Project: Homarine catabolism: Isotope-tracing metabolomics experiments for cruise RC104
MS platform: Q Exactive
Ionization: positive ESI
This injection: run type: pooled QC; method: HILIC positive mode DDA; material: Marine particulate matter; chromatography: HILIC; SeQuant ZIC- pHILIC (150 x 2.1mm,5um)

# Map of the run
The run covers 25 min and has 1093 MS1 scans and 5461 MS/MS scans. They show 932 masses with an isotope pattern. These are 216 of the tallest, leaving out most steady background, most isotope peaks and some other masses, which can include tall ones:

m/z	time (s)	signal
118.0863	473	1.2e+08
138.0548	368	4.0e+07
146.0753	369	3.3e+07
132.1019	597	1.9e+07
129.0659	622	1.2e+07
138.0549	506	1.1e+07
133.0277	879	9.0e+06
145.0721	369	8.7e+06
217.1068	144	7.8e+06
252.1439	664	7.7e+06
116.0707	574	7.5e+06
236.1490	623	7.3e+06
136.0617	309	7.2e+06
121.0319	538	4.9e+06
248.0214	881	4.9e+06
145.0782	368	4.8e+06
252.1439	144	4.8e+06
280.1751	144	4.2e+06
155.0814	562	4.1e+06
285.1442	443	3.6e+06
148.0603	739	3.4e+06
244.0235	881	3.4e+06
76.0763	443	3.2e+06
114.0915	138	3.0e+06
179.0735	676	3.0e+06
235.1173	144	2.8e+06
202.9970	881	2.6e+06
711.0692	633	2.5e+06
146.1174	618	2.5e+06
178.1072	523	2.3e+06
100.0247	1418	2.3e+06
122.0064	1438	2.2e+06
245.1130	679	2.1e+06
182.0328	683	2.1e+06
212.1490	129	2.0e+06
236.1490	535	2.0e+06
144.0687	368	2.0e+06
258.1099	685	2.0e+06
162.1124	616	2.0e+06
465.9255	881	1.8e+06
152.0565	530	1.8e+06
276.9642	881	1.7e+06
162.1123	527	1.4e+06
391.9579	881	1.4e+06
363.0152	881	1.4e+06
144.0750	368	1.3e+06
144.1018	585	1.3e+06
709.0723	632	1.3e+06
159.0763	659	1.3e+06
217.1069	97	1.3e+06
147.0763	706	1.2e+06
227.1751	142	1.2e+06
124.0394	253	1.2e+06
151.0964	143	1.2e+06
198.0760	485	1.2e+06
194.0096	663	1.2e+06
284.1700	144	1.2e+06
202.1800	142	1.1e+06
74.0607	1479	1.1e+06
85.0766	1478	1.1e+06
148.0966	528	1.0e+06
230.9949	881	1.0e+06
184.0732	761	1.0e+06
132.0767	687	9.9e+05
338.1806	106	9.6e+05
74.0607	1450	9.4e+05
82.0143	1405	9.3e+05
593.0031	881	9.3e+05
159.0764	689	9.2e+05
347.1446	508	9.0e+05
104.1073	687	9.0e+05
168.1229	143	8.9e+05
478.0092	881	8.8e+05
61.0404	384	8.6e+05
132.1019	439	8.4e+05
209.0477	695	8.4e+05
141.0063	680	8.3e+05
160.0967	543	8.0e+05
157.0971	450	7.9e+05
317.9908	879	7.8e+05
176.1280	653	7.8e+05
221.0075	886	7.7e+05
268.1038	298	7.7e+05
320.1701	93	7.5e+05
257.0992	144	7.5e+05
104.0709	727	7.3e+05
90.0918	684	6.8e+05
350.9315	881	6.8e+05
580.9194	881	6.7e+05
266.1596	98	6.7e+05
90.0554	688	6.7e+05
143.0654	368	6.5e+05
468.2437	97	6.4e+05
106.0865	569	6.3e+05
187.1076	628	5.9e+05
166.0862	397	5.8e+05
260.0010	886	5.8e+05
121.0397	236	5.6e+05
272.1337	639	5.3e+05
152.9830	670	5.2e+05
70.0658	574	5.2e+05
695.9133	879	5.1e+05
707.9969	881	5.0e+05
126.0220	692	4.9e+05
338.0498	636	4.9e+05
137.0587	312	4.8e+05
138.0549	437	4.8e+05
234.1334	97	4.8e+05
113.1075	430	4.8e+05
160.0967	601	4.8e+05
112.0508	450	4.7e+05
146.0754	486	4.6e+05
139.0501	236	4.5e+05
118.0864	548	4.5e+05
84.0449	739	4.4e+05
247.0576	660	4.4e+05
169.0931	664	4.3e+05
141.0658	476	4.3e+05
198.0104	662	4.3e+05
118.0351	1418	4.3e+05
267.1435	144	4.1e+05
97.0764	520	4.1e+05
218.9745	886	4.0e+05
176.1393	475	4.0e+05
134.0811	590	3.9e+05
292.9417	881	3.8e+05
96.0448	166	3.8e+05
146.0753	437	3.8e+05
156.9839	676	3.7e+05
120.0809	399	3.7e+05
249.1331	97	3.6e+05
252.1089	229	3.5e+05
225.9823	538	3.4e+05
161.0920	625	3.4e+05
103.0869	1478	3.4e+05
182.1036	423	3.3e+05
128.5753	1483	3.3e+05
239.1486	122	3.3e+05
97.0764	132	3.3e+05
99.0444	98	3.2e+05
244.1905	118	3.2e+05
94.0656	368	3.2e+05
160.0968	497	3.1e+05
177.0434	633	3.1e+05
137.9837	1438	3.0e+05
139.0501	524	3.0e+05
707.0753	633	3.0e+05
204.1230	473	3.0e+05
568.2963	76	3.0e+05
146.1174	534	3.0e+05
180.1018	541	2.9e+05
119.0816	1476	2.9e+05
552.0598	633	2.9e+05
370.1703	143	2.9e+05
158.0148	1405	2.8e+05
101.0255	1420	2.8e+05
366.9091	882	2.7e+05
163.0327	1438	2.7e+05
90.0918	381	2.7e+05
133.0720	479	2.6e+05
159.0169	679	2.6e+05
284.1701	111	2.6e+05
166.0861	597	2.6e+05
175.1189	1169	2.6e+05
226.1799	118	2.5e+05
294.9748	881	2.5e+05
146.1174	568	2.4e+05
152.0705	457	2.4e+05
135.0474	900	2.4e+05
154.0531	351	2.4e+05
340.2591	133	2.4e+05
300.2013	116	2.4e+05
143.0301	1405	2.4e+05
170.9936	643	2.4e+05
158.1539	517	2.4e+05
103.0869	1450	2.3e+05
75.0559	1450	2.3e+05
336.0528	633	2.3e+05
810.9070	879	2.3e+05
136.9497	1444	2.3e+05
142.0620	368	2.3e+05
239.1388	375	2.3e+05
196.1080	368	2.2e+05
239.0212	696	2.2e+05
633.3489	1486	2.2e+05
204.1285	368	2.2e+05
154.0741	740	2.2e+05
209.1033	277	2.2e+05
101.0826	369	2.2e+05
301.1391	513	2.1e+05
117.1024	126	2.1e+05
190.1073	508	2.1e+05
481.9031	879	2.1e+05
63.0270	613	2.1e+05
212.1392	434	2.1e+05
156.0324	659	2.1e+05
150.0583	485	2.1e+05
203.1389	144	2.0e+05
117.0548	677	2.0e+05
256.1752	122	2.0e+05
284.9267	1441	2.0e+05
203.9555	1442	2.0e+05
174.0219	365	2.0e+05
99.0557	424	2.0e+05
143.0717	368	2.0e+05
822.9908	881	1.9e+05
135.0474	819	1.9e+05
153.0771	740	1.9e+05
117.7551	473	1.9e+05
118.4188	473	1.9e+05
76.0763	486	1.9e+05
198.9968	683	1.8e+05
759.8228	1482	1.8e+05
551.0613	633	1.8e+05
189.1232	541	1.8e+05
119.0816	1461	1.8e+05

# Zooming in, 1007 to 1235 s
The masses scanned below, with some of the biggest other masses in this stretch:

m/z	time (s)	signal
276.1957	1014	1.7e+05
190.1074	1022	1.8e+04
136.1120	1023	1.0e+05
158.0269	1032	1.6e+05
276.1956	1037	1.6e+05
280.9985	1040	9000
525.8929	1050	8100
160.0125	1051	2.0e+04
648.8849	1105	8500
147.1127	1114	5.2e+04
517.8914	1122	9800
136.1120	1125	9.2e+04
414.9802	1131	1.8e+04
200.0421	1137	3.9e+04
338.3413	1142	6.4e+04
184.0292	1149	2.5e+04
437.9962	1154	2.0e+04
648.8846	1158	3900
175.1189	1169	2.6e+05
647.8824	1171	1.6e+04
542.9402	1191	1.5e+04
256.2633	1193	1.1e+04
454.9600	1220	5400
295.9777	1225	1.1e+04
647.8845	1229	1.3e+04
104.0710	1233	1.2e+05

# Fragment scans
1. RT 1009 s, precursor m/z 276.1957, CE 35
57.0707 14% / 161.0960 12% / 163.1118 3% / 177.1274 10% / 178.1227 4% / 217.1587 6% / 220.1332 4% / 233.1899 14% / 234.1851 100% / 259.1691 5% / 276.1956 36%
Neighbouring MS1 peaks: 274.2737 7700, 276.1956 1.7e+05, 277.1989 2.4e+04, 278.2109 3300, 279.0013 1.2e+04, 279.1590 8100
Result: The ion is C17H26NO2+.
Ranked candidates for C17H25NO2 [M+H]+:
  CC(C)(C)c1cc(C2CC(=O)N2)cc(C(C)(C)C)c1O (in silico), p=0.10
  3-(3,5-ditert-butyl-2-hydroxyphenyl)prop-2-enamide, CC(C)(C)c1cc(C=CC(N)=O)c(O)c(C(C)(C)C)c1, p=0.03
  none of these, p=0.87
Fragment ions:
  57.0707 = C4H9+
  161.0960 = C11H13O+
  177.1274 = C12H17O+
  217.1587 = C15H21O+
  220.1332 = C13H18NO2+
  233.1899 = C16H25O+
  234.1851 = C15H24NO+
  259.1691 = C17H23O2+
  276.1956 = C17H26NO2+ (precursor)

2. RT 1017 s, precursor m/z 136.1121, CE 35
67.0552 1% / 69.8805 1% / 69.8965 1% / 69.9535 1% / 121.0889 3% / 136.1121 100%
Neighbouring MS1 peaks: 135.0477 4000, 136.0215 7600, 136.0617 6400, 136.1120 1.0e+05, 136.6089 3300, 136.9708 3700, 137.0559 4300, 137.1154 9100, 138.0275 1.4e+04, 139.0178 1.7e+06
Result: The ion is C9H14N+.
Fragment ions:
  67.0552 = C5H7+
  121.0889 = C8H11N+•
  136.1121 = C9H14N+ (precursor)

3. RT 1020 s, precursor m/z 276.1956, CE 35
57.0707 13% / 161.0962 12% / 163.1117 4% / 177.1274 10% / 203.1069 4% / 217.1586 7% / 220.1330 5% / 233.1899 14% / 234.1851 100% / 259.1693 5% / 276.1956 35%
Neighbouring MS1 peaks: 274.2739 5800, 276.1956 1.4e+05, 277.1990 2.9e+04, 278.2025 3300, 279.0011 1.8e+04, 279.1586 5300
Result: The ion is C17H26NO2+.
Ranked candidates for C17H25NO2 [M+H]+:
  CC(C)(C)c1cc(C2CC(=O)N2)cc(C(C)(C)C)c1O (in silico), p=0.10
  3-(3,5-ditert-butyl-2-hydroxyphenyl)prop-2-enamide, CC(C)(C)c1cc(C=CC(N)=O)c(O)c(C(C)(C)C)c1, p=0.03
  none of these, p=0.87
Fragment ions:
  57.0707 = C4H9+
  161.0962 = C11H13O+
  177.1274 = C12H17O+
  217.1586 = C15H21O+
  220.1330 = C13H18NO2+
  233.1899 = C16H25O+
  234.1851 = C15H24NO+
  259.1693 = C17H23O2+
  276.1956 = C17H26NO2+ (precursor)

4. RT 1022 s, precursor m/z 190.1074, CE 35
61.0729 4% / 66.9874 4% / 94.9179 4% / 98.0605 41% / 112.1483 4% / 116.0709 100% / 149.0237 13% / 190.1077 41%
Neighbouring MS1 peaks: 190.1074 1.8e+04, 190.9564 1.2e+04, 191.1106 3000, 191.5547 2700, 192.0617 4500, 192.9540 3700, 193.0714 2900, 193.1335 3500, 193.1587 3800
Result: The ion is C8H16NO4+.
Fragment ions:
  98.0605 = C5H8NO+
  116.0709 = C5H10NO2+
  190.1077 = C8H16NO4+ (precursor)

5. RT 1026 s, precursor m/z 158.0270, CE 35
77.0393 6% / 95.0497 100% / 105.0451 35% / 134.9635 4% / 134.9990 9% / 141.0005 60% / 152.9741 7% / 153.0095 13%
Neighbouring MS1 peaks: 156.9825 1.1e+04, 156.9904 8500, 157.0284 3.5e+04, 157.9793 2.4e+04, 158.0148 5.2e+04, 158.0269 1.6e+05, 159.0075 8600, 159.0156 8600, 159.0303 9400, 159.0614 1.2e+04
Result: Benzenesulfonamide, C6H7NO2S, [M+H]+, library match (level 2). SMILES N=S(=O)(O)c1ccccc1.
Fragment ions:
  77.0393 = C6H5+ phenyl
  95.0497 = C6H7O+
  141.0005 = C6H5O2S+

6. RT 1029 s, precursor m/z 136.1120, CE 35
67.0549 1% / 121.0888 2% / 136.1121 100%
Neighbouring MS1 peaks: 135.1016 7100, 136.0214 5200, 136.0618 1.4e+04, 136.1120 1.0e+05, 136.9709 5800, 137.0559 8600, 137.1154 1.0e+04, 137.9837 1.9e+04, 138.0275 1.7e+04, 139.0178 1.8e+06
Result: The ion is C9H14N+.
Fragment ions:
  67.0549 = C5H7+
  121.0888 = C8H11N+•
  136.1121 = C9H14N+ (precursor)

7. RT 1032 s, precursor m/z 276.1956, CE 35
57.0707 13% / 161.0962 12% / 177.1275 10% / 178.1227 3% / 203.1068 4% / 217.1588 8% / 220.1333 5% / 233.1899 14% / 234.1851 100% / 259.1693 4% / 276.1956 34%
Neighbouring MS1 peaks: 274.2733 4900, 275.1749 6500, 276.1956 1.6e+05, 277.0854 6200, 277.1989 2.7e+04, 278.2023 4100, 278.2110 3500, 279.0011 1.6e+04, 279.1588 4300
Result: The ion is C17H26NO2+.
Ranked candidates for C17H25NO2 [M+H]+:
  CC(C)(C)c1cc(C2CC(=O)N2)cc(C(C)(C)C)c1O (in silico), p=0.10
  3-(3,5-ditert-butyl-2-hydroxyphenyl)prop-2-enamide, CC(C)(C)c1cc(C=CC(N)=O)c(O)c(C(C)(C)C)c1, p=0.03
  none of these, p=0.87
Fragment ions:
  57.0707 = C4H9+
  161.0962 = C11H13O+
  177.1275 = C12H17O+
  217.1588 = C15H21O+
  220.1333 = C13H18NO2+
  233.1899 = C16H25O+
  234.1851 = C15H24NO+
  259.1693 = C17H23O2+
  276.1956 = C17H26NO2+ (precursor)

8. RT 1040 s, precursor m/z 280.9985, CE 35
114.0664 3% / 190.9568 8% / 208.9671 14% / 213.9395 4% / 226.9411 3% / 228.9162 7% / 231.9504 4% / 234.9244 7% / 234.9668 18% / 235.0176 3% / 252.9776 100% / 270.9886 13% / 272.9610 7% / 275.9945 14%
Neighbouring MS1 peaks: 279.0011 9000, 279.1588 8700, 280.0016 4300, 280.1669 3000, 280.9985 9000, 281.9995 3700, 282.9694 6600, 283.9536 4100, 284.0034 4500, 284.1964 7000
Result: Likely inorganic or metal-containing ion.

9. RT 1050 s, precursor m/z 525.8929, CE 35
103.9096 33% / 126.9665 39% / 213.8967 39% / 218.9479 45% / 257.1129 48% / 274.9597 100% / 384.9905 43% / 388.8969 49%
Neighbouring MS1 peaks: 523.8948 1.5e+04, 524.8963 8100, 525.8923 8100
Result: Likely inorganic or metal-containing ion.

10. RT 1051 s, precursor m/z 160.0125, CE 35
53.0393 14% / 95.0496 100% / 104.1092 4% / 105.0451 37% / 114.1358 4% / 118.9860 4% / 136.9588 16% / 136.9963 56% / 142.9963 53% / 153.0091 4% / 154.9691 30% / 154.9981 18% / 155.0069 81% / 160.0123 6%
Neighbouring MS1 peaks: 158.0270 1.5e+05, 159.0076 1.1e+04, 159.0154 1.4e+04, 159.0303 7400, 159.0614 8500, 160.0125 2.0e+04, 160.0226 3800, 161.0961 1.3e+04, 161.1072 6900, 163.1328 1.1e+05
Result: Unassigned.

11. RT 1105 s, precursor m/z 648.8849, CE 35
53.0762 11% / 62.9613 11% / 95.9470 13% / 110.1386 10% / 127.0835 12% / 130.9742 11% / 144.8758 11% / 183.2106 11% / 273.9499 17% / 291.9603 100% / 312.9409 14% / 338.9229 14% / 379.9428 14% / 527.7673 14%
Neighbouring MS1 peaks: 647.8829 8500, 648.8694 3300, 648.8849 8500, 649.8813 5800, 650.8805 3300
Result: Likely inorganic or metal-containing ion.

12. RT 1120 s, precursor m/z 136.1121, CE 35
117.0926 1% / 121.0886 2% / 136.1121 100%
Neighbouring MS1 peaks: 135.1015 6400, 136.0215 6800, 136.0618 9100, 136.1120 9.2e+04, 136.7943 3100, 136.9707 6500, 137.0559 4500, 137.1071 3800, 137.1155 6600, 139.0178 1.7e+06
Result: The ion is C9H14N+. A better scan would help confirm this.
Fragment ions:
  121.0886 = C8H11N+•
  136.1121 = C9H14N+ (precursor)

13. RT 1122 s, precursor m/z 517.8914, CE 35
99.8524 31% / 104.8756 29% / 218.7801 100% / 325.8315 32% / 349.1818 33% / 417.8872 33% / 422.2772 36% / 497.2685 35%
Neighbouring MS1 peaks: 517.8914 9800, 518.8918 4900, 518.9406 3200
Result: Likely inorganic or metal-containing ion.

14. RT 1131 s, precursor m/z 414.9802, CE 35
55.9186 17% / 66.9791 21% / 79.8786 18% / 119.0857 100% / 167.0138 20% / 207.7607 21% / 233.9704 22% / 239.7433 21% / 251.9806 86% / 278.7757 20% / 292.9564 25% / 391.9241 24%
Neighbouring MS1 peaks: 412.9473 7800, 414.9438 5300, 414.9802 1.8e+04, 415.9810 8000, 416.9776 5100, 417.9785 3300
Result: Likely inorganic or metal-containing ion.

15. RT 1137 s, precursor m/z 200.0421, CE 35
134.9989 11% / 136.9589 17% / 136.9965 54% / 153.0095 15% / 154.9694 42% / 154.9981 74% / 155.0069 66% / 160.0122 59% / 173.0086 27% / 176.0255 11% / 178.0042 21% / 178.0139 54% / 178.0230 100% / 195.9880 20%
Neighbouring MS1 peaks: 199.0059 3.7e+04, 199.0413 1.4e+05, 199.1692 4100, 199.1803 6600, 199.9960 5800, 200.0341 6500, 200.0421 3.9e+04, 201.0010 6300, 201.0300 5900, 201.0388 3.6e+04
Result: Unassigned.

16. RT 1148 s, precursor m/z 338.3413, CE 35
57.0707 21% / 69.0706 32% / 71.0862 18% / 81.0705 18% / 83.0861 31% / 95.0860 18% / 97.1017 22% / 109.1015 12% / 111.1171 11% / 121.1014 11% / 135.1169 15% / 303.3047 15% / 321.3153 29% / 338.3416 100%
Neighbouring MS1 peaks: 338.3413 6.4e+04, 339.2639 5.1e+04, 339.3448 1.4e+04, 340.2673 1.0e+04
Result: Probably FA 22:1 amide, C22H43NO, as [M+H]+.
Fragment ions:
  57.0707 = C4H9+
  69.0706 = C5H9+
  71.0862 = C5H11+
  81.0705 = C6H9+
  83.0861 = C6H11+
  95.0860 = C7H11+
  97.1017 = C7H13+
  109.1015 = C8H13+
  111.1171 = C8H15+
  121.1014 = C9H13+
  135.1169 = C10H15+
  303.3047 = C22H39+
  321.3153 = C22H41O+
  338.3416 = C22H44NO+ (precursor)

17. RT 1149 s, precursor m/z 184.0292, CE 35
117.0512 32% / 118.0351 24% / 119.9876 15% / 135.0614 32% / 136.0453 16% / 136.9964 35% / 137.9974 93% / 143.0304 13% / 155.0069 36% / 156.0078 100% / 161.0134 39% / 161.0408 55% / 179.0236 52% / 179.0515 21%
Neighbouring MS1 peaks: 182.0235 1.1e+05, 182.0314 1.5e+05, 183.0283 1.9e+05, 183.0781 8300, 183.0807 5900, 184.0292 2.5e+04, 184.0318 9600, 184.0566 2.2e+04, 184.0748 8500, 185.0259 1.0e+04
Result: Reads as iron adduct ion (FeC6H12N2O+). The spectrum may be mixed.

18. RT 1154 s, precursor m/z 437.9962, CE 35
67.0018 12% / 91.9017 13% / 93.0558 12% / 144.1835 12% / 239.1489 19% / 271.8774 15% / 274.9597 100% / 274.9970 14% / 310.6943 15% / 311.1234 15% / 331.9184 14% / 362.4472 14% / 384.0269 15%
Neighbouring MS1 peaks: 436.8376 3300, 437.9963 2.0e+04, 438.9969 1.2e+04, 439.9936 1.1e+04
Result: No annotation.

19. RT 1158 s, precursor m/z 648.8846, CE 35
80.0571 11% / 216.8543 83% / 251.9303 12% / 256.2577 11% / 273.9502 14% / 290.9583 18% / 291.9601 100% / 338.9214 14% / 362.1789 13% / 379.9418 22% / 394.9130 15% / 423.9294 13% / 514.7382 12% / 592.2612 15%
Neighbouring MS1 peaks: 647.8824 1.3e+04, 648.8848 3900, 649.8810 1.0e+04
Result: Likely inorganic or metal-containing ion.

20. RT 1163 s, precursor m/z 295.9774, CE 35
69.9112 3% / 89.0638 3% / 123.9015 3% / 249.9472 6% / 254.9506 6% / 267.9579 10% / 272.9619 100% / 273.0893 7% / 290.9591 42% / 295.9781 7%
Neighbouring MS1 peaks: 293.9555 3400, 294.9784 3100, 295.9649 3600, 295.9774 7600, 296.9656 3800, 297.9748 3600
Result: Likely inorganic or metal-containing ion.

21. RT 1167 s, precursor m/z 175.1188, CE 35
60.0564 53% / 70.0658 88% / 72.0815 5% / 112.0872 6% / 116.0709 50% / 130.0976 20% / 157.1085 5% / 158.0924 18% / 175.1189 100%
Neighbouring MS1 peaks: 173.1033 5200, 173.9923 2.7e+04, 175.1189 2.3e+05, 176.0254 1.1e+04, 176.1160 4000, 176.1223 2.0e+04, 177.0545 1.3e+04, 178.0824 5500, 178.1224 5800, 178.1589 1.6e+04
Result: [M+H]+ of C6H14N4O2; best candidate, uncertain: Arginine, NC(N)=NCCCC(N)C(=O)O.
Ranked candidates for C6H14N4O2 [M+H]+:
  Arginine, NC(N)=NCCCC(N)C(=O)O, p=0.70
  none of these, p=0.30
Fragment ions:
  70.0658 = C4H8N+
  72.0815 = C4H10N+
  112.0872 = C5H10N3+
  116.0709 = C5H10NO2+
  130.0976 = C5H12N3O+
  157.1085 = C6H13N4O+
  158.0924 = C6H12N3O2+
  175.1189 = C6H15N4O2+ (precursor)

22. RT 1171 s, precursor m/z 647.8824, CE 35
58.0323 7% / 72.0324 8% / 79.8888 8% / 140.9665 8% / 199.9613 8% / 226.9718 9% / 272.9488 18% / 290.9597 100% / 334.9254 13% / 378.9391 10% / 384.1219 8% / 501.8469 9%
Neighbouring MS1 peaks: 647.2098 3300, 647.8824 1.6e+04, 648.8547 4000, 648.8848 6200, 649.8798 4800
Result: Likely inorganic or metal-containing ion.

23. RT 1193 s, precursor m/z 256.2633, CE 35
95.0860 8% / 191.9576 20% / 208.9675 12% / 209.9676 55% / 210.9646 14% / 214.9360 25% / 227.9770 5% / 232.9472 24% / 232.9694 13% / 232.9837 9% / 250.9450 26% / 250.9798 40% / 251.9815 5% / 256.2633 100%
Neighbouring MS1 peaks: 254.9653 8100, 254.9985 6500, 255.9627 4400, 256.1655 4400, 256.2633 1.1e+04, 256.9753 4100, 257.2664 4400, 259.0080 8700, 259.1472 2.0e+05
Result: Best ion formula, uncertain: C16H34NO+. The call may need more than this one scan. Much of the strong signal is not assigned to this ion.

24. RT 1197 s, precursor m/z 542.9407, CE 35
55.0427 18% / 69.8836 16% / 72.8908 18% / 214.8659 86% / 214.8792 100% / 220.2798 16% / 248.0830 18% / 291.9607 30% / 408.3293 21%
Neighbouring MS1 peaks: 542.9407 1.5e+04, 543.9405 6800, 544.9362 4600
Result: Likely inorganic or metal-containing ion.

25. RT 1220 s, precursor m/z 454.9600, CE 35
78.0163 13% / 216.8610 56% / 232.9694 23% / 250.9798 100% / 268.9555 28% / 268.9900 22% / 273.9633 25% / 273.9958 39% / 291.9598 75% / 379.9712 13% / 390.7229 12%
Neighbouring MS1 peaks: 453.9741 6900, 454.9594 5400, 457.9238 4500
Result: Likely inorganic or metal-containing ion.

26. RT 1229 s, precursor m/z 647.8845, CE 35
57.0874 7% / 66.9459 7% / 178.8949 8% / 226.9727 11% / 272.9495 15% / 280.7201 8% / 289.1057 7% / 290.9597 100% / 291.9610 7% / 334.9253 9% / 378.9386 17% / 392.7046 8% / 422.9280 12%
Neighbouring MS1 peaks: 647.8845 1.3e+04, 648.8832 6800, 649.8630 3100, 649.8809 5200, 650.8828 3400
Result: Likely inorganic or metal-containing ion.

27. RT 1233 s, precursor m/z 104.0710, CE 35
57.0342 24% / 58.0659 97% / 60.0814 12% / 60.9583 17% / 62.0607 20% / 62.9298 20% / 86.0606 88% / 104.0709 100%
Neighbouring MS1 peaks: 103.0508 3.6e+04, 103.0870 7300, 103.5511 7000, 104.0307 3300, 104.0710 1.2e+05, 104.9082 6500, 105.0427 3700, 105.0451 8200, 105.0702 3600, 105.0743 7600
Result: Likely 3-aminoisobutanoic acid, CC(CN)C(=O)O (C4H9NO2, [M+H]+).
Ranked candidates for C4H9NO2 [M+H]+:
  3-aminoisobutanoic acid, CC(CN)C(=O)O, p=0.76
  none of these, p=0.24
Fragment ions:
  57.0342 = C3H5O+
  58.0659 = C3H8N+
  60.0814 = C3H10N+
  62.0607 = C2H8NO+
  86.0606 = C4H8NO+
  104.0709 = C4H10NO2+ (precursor)

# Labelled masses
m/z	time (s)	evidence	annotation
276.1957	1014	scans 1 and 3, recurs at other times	C17H26NO2+ (perhaps background, or a peak's tail)
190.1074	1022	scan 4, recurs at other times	C8H16NO4+ (perhaps background, or a peak's tail)
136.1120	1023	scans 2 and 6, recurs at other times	C9H14N+ (perhaps background, or a peak's tail)
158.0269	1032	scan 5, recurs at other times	putatively Benzenesulfonamide, C6H7NO2S [M+H]+ (perhaps background, or a peak's tail)
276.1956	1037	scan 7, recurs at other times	C17H26NO2+ (perhaps background, or a peak's tail)
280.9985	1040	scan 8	probably an inorganic or metal-containing ion
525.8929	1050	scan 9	probably an inorganic or metal-containing ion
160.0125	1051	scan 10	no label
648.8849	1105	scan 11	probably an inorganic or metal-containing ion
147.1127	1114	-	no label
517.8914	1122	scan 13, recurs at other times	probably an inorganic or metal-containing ion (perhaps background, or a peak's tail)
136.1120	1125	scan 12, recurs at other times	probably C9H14N+ (perhaps background, or a peak's tail)
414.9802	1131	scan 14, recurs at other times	probably an inorganic or metal-containing ion (perhaps background, or a peak's tail)
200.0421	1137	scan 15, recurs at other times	no label (perhaps background, or a peak's tail)
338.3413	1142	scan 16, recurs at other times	likely FA 22:1 amide, C22H43NO [M+H]+, usually a lab contaminant (perhaps background, or a peak's tail)
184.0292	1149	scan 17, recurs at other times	probably an iron adduct ion (perhaps background, or a peak's tail)
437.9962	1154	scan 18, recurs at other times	no label (perhaps background, or a peak's tail)
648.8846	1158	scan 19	probably an inorganic or metal-containing ion
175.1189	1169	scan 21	tentatively Arginine, C6H14N4O2 [M+H]+
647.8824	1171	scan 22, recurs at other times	probably an inorganic or metal-containing ion (perhaps background, or a peak's tail)
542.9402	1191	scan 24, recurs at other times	probably an inorganic or metal-containing ion (perhaps background, or a peak's tail)
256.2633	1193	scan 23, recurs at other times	tentatively C16H34NO+ (the spectrum may be mixed) (perhaps background, or a peak's tail)
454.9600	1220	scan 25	probably an inorganic or metal-containing ion
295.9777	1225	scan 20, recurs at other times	probably an inorganic or metal-containing ion (perhaps background, or a peak's tail)
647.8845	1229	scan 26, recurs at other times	probably an inorganic or metal-containing ion (perhaps background, or a peak's tail)
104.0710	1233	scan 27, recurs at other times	likely 3-aminoisobutanoic acid, C4H9NO2 [M+H]+ (perhaps background, or a peak's tail)